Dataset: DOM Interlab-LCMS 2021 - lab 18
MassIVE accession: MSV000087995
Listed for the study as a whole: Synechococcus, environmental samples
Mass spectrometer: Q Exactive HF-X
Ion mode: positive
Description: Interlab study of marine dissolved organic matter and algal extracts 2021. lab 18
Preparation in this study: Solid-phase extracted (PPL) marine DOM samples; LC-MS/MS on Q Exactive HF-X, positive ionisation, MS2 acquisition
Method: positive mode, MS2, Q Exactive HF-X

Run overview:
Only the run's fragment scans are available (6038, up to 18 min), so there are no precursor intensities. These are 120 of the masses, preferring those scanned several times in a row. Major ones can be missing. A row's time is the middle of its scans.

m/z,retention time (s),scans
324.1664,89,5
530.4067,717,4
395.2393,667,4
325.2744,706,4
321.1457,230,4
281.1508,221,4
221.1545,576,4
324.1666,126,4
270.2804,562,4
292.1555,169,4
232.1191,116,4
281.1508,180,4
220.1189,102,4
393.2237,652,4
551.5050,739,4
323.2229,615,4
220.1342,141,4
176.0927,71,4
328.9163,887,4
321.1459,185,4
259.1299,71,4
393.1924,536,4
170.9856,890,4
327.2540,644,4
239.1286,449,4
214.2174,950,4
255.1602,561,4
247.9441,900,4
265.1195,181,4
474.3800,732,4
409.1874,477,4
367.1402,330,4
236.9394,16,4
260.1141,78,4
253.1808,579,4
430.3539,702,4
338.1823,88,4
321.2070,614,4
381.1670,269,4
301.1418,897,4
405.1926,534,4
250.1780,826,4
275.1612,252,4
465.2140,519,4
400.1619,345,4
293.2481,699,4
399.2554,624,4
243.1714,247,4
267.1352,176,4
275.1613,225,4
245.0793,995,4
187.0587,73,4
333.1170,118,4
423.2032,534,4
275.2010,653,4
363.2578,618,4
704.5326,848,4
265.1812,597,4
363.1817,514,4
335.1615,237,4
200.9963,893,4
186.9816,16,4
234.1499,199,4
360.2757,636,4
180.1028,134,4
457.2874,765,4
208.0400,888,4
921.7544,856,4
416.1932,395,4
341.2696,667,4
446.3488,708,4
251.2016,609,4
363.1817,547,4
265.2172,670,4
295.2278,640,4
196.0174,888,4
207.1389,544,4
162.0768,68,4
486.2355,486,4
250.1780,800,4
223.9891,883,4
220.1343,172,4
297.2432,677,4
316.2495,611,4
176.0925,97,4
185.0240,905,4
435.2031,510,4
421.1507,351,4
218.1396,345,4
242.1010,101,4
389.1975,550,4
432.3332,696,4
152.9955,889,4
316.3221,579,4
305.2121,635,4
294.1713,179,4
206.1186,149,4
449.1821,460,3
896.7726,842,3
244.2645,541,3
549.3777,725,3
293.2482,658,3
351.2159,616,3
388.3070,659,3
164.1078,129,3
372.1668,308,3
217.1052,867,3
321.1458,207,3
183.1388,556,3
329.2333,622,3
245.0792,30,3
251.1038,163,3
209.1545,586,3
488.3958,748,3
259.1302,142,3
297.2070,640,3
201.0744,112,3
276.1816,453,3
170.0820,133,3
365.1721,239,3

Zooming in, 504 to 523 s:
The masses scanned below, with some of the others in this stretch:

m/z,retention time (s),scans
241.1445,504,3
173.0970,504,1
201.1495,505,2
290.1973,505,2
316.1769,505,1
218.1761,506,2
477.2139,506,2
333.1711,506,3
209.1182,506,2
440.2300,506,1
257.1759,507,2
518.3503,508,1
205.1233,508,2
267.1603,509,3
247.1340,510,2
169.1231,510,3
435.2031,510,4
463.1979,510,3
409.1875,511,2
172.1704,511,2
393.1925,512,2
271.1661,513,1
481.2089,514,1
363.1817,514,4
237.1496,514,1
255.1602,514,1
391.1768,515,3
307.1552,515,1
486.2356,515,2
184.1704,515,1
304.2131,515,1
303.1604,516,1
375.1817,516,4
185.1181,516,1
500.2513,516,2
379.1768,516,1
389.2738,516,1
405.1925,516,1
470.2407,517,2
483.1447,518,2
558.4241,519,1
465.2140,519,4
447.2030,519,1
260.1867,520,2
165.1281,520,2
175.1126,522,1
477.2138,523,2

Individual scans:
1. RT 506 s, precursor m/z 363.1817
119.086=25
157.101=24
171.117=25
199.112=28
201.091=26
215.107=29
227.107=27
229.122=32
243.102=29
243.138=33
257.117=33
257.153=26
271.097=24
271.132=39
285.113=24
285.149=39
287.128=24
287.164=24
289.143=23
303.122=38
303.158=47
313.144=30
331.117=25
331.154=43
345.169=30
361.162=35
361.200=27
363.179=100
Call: Likely formula C20H26O6 ([M+H]+, ion C20H27O6+).
Peak assignments: m/z 363.179 C20H27O6+ precursor; m/z 345.169 C20H25O5+ loss of H2O; m/z 331.154 C19H23O5+ loss of CH4O; m/z 313.144 C19H21O4+; m/z 303.158 C18H23O4+ loss of C2H4O2; m/z 303.122 C17H19O5+ loss of C3H8O; m/z 289.143 C17H21O4+ loss of C3H6O2; m/z 287.164 C18H23O3+ loss of C2H4O3; m/z 287.128 C17H19O4+ loss of C3H8O2; m/z 285.149 C18H21O3+ loss of C2H6O3; m/z 285.113 C17H17O4+; m/z 271.132 C17H19O3+ loss of C3H8O3; m/z 257.153 C17H21O2+; m/z 257.117 C16H17O3+; m/z 243.138 C16H19O2+; m/z 243.102 C15H15O3+; m/z 229.122 C15H17O2+; m/z 227.107 C15H15O2+; m/z 215.107 C14H15O2+; m/z 201.091 C13H13O2+; m/z 199.112 C14H15O+; m/z 171.117 C13H15+; m/z 157.101 C12H13+; m/z 119.086 C9H11+
Possible structures for C20H26O6 [M+H]+ (probability): 42% Scabrolide C, C=C(C)C1CC(=O)CC2OC(C)(CC2=O)CC2C=C(C(=O)O2)C(OC)C1; 4% CC1COC2CC34C5CC(C(C)(C)C)C36CC(=O)OC6OC4(C(=O)O5)C12; 3% COC1(C(C)C)OC2CC3(C)OC(=CC3=O)C(C)=CC3OC(=O)C1(C)C32; 3% CC=C1CC2(OC1=O)C1OC1C1C3C(=O)OC(C3C(C)C)C(OC)C12C (in silico); 48% none of these

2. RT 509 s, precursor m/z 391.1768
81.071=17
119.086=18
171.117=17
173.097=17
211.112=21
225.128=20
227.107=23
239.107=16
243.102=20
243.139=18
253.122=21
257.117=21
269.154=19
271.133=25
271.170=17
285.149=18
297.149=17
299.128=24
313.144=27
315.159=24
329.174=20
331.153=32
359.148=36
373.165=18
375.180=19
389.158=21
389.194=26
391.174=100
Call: Likely formula C21H26O7 ([M+H]+, ion C21H27O7+).
Peak assignments: m/z 391.174 C21H27O7+ precursor; m/z 373.165 C21H25O6+ loss of H2O; m/z 359.148 C20H23O6+ loss of CH4O; m/z 331.153 C19H23O5+ loss of C2H4O2; m/z 329.174 C20H25O4+ loss of CH2O3; m/z 315.159 C19H23O4+ loss of C2H4O3; m/z 313.144 C19H21O4+ loss of C2H6O3; m/z 299.128 C18H19O4+ loss of C3H8O3; m/z 297.149 C19H21O3+ loss of C2H6O4; m/z 285.149 C18H21O3+; m/z 271.170 C18H23O2+; m/z 271.133 C17H19O3+; m/z 269.154 C18H21O2+; m/z 257.117 C16H17O3+; m/z 253.122 C17H17O2+; m/z 243.139 C16H19O2+; m/z 243.102 C15H15O3+; m/z 239.107 C16H15O2+; m/z 227.107 C15H15O2+; m/z 225.128 C16H17O+; m/z 211.112 C15H15O+; m/z 173.097 C12H13O+; m/z 171.117 C13H15+; m/z 119.086 C9H11+; m/z 81.071 C6H9+

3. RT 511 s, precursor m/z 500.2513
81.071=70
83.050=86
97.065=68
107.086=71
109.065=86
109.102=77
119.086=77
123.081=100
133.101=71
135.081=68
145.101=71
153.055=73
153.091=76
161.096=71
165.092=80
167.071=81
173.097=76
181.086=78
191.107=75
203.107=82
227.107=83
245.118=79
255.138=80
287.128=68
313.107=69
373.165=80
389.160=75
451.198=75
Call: Best ion formula, uncertain: C24H38NO10+.
Peak assignments: m/z 451.198 C23H31O9+; m/z 389.160 C21H25O7+; m/z 373.165 C21H25O6+; m/z 255.138 C17H19O2+; m/z 245.118 C15H17O3+; m/z 227.107 C15H15O2+; m/z 203.107 C13H15O2+; m/z 191.107 C12H15O2+; m/z 181.086 C10H13O3+; m/z 173.097 C12H13O+; m/z 167.071 C9H11O3+; m/z 165.092 C10H13O2+; m/z 161.096 C11H13O+; m/z 153.091 C9H13O2+; m/z 153.055 C8H9O3+; m/z 145.101 C11H13+; m/z 135.081 C9H11O+; m/z 133.101 C10H13+; m/z 123.081 C8H11O+; m/z 119.086 C9H11+; m/z 109.102 C8H13+; m/z 109.065 C7H9O+; m/z 107.086 C8H11+; m/z 97.065 C6H9O+; m/z 83.050 C5H7O+; m/z 81.071 C6H9+

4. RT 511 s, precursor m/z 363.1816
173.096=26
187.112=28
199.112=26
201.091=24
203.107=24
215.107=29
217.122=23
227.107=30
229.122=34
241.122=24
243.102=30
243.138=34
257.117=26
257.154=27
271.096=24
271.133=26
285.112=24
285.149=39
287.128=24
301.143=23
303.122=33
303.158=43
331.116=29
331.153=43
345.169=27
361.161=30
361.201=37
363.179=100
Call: Likely formula C20H26O6 ([M+H]+, ion C20H27O6+).
Peak assignments: m/z 363.179 C20H27O6+ precursor; m/z 345.169 C20H25O5+ loss of H2O; m/z 331.153 C19H23O5+ loss of CH4O; m/z 303.158 C18H23O4+ loss of C2H4O2; m/z 303.122 C17H19O5+ loss of C3H8O; m/z 301.143 C18H21O4+ loss of C2H6O2; m/z 287.128 C17H19O4+ loss of C3H8O2; m/z 285.149 C18H21O3+ loss of C2H6O3; m/z 285.112 C17H17O4+; m/z 271.133 C17H19O3+ loss of C3H8O3; m/z 257.154 C17H21O2+; m/z 257.117 C16H17O3+; m/z 243.138 C16H19O2+; m/z 243.102 C15H15O3+; m/z 241.122 C16H17O2+; m/z 229.122 C15H17O2+; m/z 227.107 C15H15O2+; m/z 217.122 C14H17O2+; m/z 215.107 C14H15O2+; m/z 203.107 C13H15O2+; m/z 201.091 C13H13O2+; m/z 199.112 C14H15O+; m/z 187.112 C13H15O+; m/z 173.096 C12H13O+

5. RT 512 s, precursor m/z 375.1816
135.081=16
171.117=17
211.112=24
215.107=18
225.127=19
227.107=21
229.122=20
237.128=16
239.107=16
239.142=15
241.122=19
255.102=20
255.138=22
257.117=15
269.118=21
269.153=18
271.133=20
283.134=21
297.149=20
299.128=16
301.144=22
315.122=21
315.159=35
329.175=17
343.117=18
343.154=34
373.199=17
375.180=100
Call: Likely formula C21H26O6 ([M+H]+, ion C21H27O6+).
Peak assignments: m/z 375.180 C21H27O6+ precursor; m/z 343.154 C20H23O5+ loss of CH4O; m/z 329.175 C20H25O4+ loss of CH2O2; m/z 315.159 C19H23O4+ loss of C2H4O2; m/z 315.122 C18H19O5+ loss of C3H8O; m/z 301.144 C18H21O4+ loss of C3H6O2; m/z 299.128 C18H19O4+ loss of C3H8O2; m/z 297.149 C19H21O3+ loss of C2H6O3; m/z 283.134 C18H19O3+ loss of C3H8O3; m/z 271.133 C17H19O3+; m/z 269.153 C18H21O2+; m/z 269.118 C17H17O3+; m/z 257.117 C16H17O3+; m/z 255.138 C17H19O2+; m/z 255.102 C16H15O3+; m/z 241.122 C16H17O2+; m/z 239.142 C17H19O+; m/z 239.107 C16H15O2+; m/z 237.128 C17H17O+; m/z 229.122 C15H17O2+; m/z 227.107 C15H15O2+; m/z 225.127 C16H17O+; m/z 215.107 C14H15O2+; m/z 211.112 C15H15O+; m/z 171.117 C13H15+; m/z 135.081 C9H11O+

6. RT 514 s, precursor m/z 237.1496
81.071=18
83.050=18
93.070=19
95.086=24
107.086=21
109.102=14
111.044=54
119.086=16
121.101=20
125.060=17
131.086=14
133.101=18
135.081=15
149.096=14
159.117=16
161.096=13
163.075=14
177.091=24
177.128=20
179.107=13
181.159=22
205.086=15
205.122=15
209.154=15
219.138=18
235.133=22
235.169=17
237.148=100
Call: Ion formula C14H21O3+; adduct and structure open.
Peak assignments: m/z 237.148 C14H21O3+ precursor; m/z 219.138 C14H19O2+ loss of H2O; m/z 209.154 C13H21O2+ loss of CO; m/z 205.122 C13H17O2+ loss of CH4O; m/z 181.159 C12H21O+ loss of C2O2; m/z 179.107 C11H15O2+ loss of C3H6O; m/z 177.128 C12H17O+ loss of C2H4O2; m/z 177.091 C11H13O2+ loss of C3H8O; m/z 163.075 C10H11O2+ loss of C4H10O; m/z 161.096 C11H13O+ loss of C3H8O2; m/z 159.117 C12H15+ loss of C2H6O3; m/z 149.096 C10H13O+ loss of C4H8O2; m/z 135.081 C9H11O+; m/z 133.101 C10H13+; m/z 131.086 C10H11+; m/z 125.060 C7H9O2+; m/z 121.101 C9H13+; m/z 119.086 C9H11+; m/z 111.044 C6H7O2+; m/z 109.102 C8H13+; m/z 107.086 C8H11+; m/z 95.086 C7H11+; m/z 93.070 C7H9+; m/z 83.050 C5H7O+; m/z 81.071 C6H9+

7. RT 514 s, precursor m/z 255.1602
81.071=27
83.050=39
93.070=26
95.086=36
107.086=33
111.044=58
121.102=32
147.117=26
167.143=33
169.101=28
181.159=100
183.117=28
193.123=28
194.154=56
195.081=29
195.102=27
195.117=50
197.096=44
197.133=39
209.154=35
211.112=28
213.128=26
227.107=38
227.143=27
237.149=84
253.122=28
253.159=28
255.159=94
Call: Likely formula C14H22O4 ([M+H]+, ion C14H23O4+).
Peak assignments: m/z 255.159 C14H23O4+ precursor; m/z 237.149 C14H21O3+ loss of H2O; m/z 209.154 C13H21O2+ loss of CH2O2; m/z 195.102 C11H15O3+ loss of C3H8O; m/z 193.123 C12H17O2+ loss of C2H6O2; m/z 183.117 C14H15+; m/z 181.159 C12H21O+ loss of C2H2O3; m/z 169.101 C13H13+; m/z 167.143 C11H19O+ loss of C3H4O3; m/z 147.117 C11H15+; m/z 121.102 C9H13+; m/z 111.044 C6H7O2+; m/z 107.086 C8H11+; m/z 95.086 C7H11+; m/z 93.070 C7H9+; m/z 83.050 C5H7O+; m/z 81.071 C6H9+

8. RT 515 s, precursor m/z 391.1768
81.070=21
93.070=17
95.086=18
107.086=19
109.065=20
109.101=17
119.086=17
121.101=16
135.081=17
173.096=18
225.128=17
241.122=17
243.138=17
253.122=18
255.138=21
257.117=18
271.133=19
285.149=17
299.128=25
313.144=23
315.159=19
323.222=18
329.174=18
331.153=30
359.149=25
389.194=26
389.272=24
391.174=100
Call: Likely formula C21H26O7 ([M+H]+, ion C21H27O7+).
Peak assignments: m/z 391.174 C21H27O7+ precursor; m/z 359.149 C20H23O6+ loss of CH4O; m/z 331.153 C19H23O5+ loss of C2H4O2; m/z 329.174 C20H25O4+ loss of CH2O3; m/z 315.159 C19H23O4+ loss of C2H4O3; m/z 313.144 C19H21O4+ loss of C2H6O3; m/z 299.128 C18H19O4+ loss of C3H8O3; m/z 285.149 C18H21O3+; m/z 271.133 C17H19O3+; m/z 257.117 C16H17O3+; m/z 255.138 C17H19O2+; m/z 253.122 C17H17O2+; m/z 243.138 C16H19O2+; m/z 241.122 C16H17O2+; m/z 225.128 C16H17O+; m/z 173.096 C12H13O+; m/z 135.081 C9H11O+; m/z 121.101 C9H13+; m/z 119.086 C9H11+; m/z 109.101 C8H13+; m/z 109.065 C7H9O+; m/z 107.086 C8H11+; m/z 95.086 C7H11+; m/z 93.070 C7H9+; m/z 81.070 C6H9+

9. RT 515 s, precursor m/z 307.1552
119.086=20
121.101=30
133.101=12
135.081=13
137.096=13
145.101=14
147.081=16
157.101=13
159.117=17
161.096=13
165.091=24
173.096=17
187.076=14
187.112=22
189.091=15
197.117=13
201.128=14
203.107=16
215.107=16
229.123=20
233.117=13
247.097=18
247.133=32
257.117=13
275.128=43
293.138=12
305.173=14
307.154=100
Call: Likely formula C17H22O5 ([M+H]+, ion C17H23O5+).
Peak assignments: m/z 307.154 C17H23O5+ precursor; m/z 293.138 C16H21O5+ loss of CH2; m/z 275.128 C16H19O4+ loss of CH4O; m/z 257.117 C16H17O3+; m/z 247.133 C15H19O3+ loss of C2H4O2; m/z 247.097 C14H15O4+ loss of C3H8O; m/z 233.117 C14H17O3+ loss of C3H6O2; m/z 229.123 C15H17O2+ loss of C2H6O3; m/z 215.107 C14H15O2+ loss of C3H8O3; m/z 203.107 C13H15O2+; m/z 201.128 C14H17O+; m/z 197.117 C11H17O3+; m/z 189.091 C12H13O2+; m/z 187.112 C13H15O+; m/z 187.076 C12H11O2+; m/z 173.096 C12H13O+; m/z 165.091 C10H13O2+; m/z 161.096 C11H13O+; m/z 159.117 C12H15+; m/z 157.101 C12H13+; m/z 147.081 C10H11O+; m/z 145.101 C11H13+; m/z 137.096 C9H13O+; m/z 135.081 C9H11O+; m/z 133.101 C10H13+; m/z 121.101 C9H13+; m/z 119.086 C9H11+

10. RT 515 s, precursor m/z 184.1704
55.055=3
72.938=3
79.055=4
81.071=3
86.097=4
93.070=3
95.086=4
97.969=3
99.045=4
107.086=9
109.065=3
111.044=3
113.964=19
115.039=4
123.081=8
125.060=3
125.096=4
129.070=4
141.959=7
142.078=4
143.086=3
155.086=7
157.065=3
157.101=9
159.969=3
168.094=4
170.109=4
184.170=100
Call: Ion formula C11H22NO+; adduct and structure open.

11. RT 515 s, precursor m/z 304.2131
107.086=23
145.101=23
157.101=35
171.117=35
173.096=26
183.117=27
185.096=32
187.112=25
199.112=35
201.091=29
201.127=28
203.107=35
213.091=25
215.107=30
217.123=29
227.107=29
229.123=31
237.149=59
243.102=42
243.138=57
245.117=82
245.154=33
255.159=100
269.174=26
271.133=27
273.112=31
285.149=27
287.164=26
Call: Likely formula C15H26O5 ([M+NH4]+, ion C15H30NO5+).

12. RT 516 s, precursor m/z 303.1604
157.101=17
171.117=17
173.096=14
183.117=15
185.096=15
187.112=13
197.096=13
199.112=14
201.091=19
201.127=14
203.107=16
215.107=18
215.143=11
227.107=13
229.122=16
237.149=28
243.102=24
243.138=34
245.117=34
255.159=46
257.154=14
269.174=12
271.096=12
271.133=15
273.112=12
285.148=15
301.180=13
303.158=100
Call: Ion formula C18H23O4+; adduct and structure open.
Peak assignments: m/z 303.158 C18H23O4+ precursor; m/z 285.148 C18H21O3+ loss of H2O; m/z 273.112 C16H17O4+ loss of C2H6; m/z 271.133 C17H19O3+ loss of CH4O; m/z 257.154 C17H21O2+ loss of CH2O2; m/z 245.117 C15H17O3+ loss of C3H6O; m/z 243.138 C16H19O2+ loss of C2H4O2; m/z 243.102 C15H15O3+ loss of C3H8O; m/z 237.149 C14H21O3+ loss of C4H2O; m/z 229.122 C15H17O2+ loss of C3H6O2; m/z 227.107 C15H15O2+ loss of C3H8O2; m/z 215.143 C15H19O+ loss of C3H4O3; m/z 215.107 C14H15O2+ loss of C4H8O2; m/z 203.107 C13H15O2+; m/z 201.127 C14H17O+; m/z 201.091 C13H13O2+; m/z 199.112 C14H15O+; m/z 197.096 C14H13O+; m/z 187.112 C13H15O+; m/z 185.096 C13H13O+; m/z 183.117 C14H15+; m/z 173.096 C12H13O+; m/z 171.117 C13H15+; m/z 157.101 C12H13+

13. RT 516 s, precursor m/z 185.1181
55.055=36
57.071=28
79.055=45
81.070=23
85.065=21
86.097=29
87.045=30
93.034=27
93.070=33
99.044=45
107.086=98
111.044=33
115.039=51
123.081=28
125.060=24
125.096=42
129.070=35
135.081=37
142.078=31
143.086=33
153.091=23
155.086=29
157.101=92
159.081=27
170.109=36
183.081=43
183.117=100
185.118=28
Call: Losses from the precursor: CH4O to 153.091, C2H4O2 to 125.096. Small ions: 157.101 C12H13+, 155.086 C12H11+, 129.070 C10H9+, 115.039 C5H7O3+, 107.086 C8H11+, 99.044 C5H7O2+, 93.070 C7H9+, 87.045 C4H7O2+, 85.065 C5H9O+, 81.070 C6H9+, 79.055 C6H7+, 57.071 C4H9+, 55.055 C4H7+.

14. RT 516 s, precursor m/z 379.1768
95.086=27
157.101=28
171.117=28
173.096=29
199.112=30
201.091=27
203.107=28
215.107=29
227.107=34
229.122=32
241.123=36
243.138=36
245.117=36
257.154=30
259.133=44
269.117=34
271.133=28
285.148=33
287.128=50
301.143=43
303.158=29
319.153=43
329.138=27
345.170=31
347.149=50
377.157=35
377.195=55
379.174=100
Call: Best ion formula, uncertain: C20H27O7+.
Peak assignments: m/z 379.174 C20H27O7+ precursor; m/z 347.149 C19H23O6+ loss of CH4O; m/z 329.138 C19H21O5+; m/z 303.158 C18H23O4+ loss of C2H4O3; m/z 301.143 C18H21O4+ loss of C2H6O3; m/z 287.128 C17H19O4+ loss of C3H8O3; m/z 285.148 C18H21O3+ loss of C2H6O4; m/z 271.133 C17H19O3+; m/z 269.117 C17H17O3+; m/z 259.133 C16H19O3+; m/z 257.154 C17H21O2+; m/z 245.117 C15H17O3+; m/z 243.138 C16H19O2+; m/z 241.123 C16H17O2+; m/z 229.122 C15H17O2+; m/z 227.107 C15H15O2+; m/z 215.107 C14H15O2+; m/z 203.107 C13H15O2+; m/z 201.091 C13H13O2+; m/z 199.112 C14H15O+; m/z 173.096 C12H13O+; m/z 171.117 C13H15+; m/z 157.101 C12H13+; m/z 95.086 C7H11+

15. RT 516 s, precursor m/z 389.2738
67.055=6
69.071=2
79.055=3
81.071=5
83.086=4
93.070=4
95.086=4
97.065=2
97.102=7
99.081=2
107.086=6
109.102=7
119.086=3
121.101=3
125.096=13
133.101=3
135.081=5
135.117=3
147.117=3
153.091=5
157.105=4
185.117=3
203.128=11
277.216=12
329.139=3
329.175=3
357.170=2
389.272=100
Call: Ranked ion formulas (unconfirmed): C21H41O4S+, score 0.36. Small ions: 147.117 C11H15+, 135.117 C10H15+, 133.101 C10H13+, 121.101 C9H13+, 119.086 C9H11+, 109.102 C8H13+, 107.086 C8H11+, 99.081 C6H11O+, 97.102 C7H13+, 97.065 C6H9O+, 95.086 C7H11+, 93.070 C7H9+, 83.086 C6H11+, 81.071 C6H9+, 79.055 C6H7+, 69.071 C5H9+, 67.055 C5H7+.

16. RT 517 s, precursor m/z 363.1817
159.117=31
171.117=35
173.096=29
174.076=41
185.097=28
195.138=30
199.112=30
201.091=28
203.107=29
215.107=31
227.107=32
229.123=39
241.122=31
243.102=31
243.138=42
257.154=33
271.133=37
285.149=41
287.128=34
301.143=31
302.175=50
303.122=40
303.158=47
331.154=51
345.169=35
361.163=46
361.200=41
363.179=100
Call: Likely formula C20H26O6 ([M+H]+, ion C20H27O6+).
Peak assignments: m/z 363.179 C20H27O6+ precursor; m/z 345.169 C20H25O5+ loss of H2O; m/z 331.154 C19H23O5+ loss of CH4O; m/z 303.158 C18H23O4+ loss of C2H4O2; m/z 303.122 C17H19O5+ loss of C3H8O; m/z 301.143 C18H21O4+ loss of C2H6O2; m/z 287.128 C17H19O4+ loss of C3H8O2; m/z 285.149 C18H21O3+ loss of C2H6O3; m/z 271.133 C17H19O3+ loss of C3H8O3; m/z 257.154 C17H21O2+; m/z 243.138 C16H19O2+; m/z 243.102 C15H15O3+; m/z 241.122 C16H17O2+; m/z 229.123 C15H17O2+; m/z 227.107 C15H15O2+; m/z 215.107 C14H15O2+; m/z 203.107 C13H15O2+; m/z 201.091 C13H13O2+; m/z 199.112 C14H15O+; m/z 195.138 C12H19O2+; m/z 185.097 C13H13O+; m/z 173.096 C12H13O+; m/z 171.117 C13H15+; m/z 159.117 C12H15+
Possible structures for C20H26O6 [M+H]+ (probability): 8% Scabrolide C, C=C(C)C1CC(=O)CC2OC(C)(CC2=O)CC2C=C(C(=O)O2)C(OC)C1; 4% COC1(C(C)C)OC2CC3(C)OC(=CC3=O)C(C)=CC3OC(=O)C1(C)C32; 88% none of these

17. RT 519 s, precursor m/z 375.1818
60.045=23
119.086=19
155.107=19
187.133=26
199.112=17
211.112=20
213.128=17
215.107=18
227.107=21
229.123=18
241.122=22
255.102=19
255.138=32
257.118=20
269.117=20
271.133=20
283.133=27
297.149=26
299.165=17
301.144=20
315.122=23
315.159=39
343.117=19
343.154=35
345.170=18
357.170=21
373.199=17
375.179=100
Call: Likely formula C21H26O6 ([M+H]+, ion C21H27O6+).
Peak assignments: m/z 375.179 C21H27O6+ precursor; m/z 357.170 C21H25O5+ loss of H2O; m/z 345.170 C20H25O5+ loss of CH2O; m/z 343.154 C20H23O5+ loss of CH4O; m/z 315.159 C19H23O4+ loss of C2H4O2; m/z 315.122 C18H19O5+ loss of C3H8O; m/z 301.144 C18H21O4+ loss of C3H6O2; m/z 299.165 C19H23O3+ loss of C2H4O3; m/z 297.149 C19H21O3+ loss of C2H6O3; m/z 283.133 C18H19O3+ loss of C3H8O3; m/z 271.133 C17H19O3+; m/z 269.117 C17H17O3+; m/z 257.118 C16H17O3+; m/z 255.138 C17H19O2+; m/z 255.102 C16H15O3+; m/z 241.122 C16H17O2+; m/z 229.123 C15H17O2+; m/z 227.107 C15H15O2+; m/z 215.107 C14H15O2+; m/z 213.128 C15H17O+; m/z 211.112 C15H15O+; m/z 199.112 C14H15O+; m/z 187.133 C10H19O3+; m/z 155.107 C9H15O2+; m/z 119.086 C9H11+

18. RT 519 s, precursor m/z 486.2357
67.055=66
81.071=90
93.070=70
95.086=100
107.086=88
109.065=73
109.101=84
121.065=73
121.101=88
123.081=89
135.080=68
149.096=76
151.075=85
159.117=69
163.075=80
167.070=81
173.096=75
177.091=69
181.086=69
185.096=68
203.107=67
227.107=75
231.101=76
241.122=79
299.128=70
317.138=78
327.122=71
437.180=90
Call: Best ion formula, uncertain: C23H36NO10+. This spectrum alone may not be enough to confirm it.
Peak assignments: m/z 437.180 C22H29O9+; m/z 241.122 C16H17O2+; m/z 231.101 C14H15O3+; m/z 227.107 C15H15O2+; m/z 203.107 C13H15O2+; m/z 185.096 C13H13O+; m/z 181.086 C10H13O3+; m/z 177.091 C11H13O2+; m/z 173.096 C12H13O+; m/z 167.070 C9H11O3+; m/z 163.075 C10H11O2+; m/z 159.117 C12H15+; m/z 151.075 C9H11O2+; m/z 149.096 C10H13O+; m/z 135.080 C9H11O+; m/z 123.081 C8H11O+; m/z 121.101 C9H13+; m/z 121.065 C8H9O+; m/z 109.101 C8H13+; m/z 109.065 C7H9O+; m/z 107.086 C8H11+; m/z 95.086 C7H11+; m/z 93.070 C7H9+; m/z 81.071 C6H9+; m/z 67.055 C5H7+

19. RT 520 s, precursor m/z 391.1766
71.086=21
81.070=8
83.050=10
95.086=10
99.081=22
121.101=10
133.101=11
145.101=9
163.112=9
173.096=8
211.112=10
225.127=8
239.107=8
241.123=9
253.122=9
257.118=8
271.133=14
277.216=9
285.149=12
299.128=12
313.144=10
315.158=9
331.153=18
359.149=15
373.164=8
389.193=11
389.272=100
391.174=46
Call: Likely formula C21H26O7 ([M+H]+, ion C21H27O7+).
Peak assignments: m/z 391.174 C21H27O7+ precursor; m/z 373.164 C21H25O6+ loss of H2O; m/z 359.149 C20H23O6+ loss of CH4O; m/z 331.153 C19H23O5+ loss of C2H4O2; m/z 315.158 C19H23O4+ loss of C2H4O3; m/z 313.144 C19H21O4+ loss of C2H6O3; m/z 299.128 C18H19O4+ loss of C3H8O3; m/z 285.149 C18H21O3+; m/z 271.133 C17H19O3+; m/z 257.118 C16H17O3+; m/z 253.122 C17H17O2+; m/z 241.123 C16H17O2+; m/z 239.107 C16H15O2+; m/z 225.127 C16H17O+; m/z 211.112 C15H15O+; m/z 173.096 C12H13O+; m/z 163.112 C11H15O+; m/z 145.101 C11H13+; m/z 133.101 C10H13+; m/z 121.101 C9H13+; m/z 99.081 C6H11O+; m/z 95.086 C7H11+; m/z 83.050 C5H7O+; m/z 81.070 C6H9+; m/z 71.086 C5H11+

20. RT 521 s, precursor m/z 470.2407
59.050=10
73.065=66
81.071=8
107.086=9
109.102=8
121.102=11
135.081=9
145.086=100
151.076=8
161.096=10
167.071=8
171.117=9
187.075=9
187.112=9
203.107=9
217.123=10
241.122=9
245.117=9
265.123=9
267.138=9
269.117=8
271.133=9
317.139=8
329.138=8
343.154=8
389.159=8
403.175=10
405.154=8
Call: Small ions: 171.117 C13H15+, 121.102 C9H13+, 109.102 C8H13+, 107.086 C8H11+, 81.071 C6H9+, 73.065 C4H9O+, 59.050 C3H7O+.

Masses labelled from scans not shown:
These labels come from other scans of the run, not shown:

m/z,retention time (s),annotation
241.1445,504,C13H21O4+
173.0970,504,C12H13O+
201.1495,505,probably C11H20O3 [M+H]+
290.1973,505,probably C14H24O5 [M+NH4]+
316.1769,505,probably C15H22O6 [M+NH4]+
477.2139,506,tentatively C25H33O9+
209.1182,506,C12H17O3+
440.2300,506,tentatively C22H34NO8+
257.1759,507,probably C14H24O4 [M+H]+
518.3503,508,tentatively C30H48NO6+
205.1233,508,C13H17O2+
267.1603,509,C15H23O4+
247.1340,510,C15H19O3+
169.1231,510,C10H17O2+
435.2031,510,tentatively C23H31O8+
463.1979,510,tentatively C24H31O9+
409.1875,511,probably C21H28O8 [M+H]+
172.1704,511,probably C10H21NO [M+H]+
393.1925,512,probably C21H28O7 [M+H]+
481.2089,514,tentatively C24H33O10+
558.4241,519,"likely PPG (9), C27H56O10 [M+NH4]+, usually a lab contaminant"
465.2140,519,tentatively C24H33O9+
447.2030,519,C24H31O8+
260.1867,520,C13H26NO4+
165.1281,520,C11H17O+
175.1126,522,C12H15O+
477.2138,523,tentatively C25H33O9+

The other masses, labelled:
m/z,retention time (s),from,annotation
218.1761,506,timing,probably [M+NH4]+ of the molecule that gives 201.1495 (C11H20O3)
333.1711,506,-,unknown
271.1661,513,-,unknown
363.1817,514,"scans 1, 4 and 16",probably C20H26O6 [M+H]+
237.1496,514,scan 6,C14H21O3+
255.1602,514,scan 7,probably C14H22O4 [M+H]+
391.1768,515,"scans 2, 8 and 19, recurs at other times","probably C21H26O7 [M+H]+ (perhaps background, or a peak's tail)"
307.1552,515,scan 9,probably C17H22O5 [M+H]+
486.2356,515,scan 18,tentatively C23H36NO10+
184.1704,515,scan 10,probably C11H22NO+
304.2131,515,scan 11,probably C15H26O5 [M+NH4]+
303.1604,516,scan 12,C18H23O4+
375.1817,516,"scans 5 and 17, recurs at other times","probably C21H26O6 [M+H]+ (perhaps background, or a peak's tail)"
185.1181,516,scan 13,unknown
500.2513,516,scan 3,tentatively C24H38NO10+
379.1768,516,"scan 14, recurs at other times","tentatively C20H27O7+ (perhaps background, or a peak's tail)"
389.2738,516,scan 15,unknown
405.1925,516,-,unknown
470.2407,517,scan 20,unknown
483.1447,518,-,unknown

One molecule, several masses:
- At 505 s, 2 masses probably come from one molecule, C11H20O3: 201.1495 [M+H]+ and 218.1761 [M+NH4]+.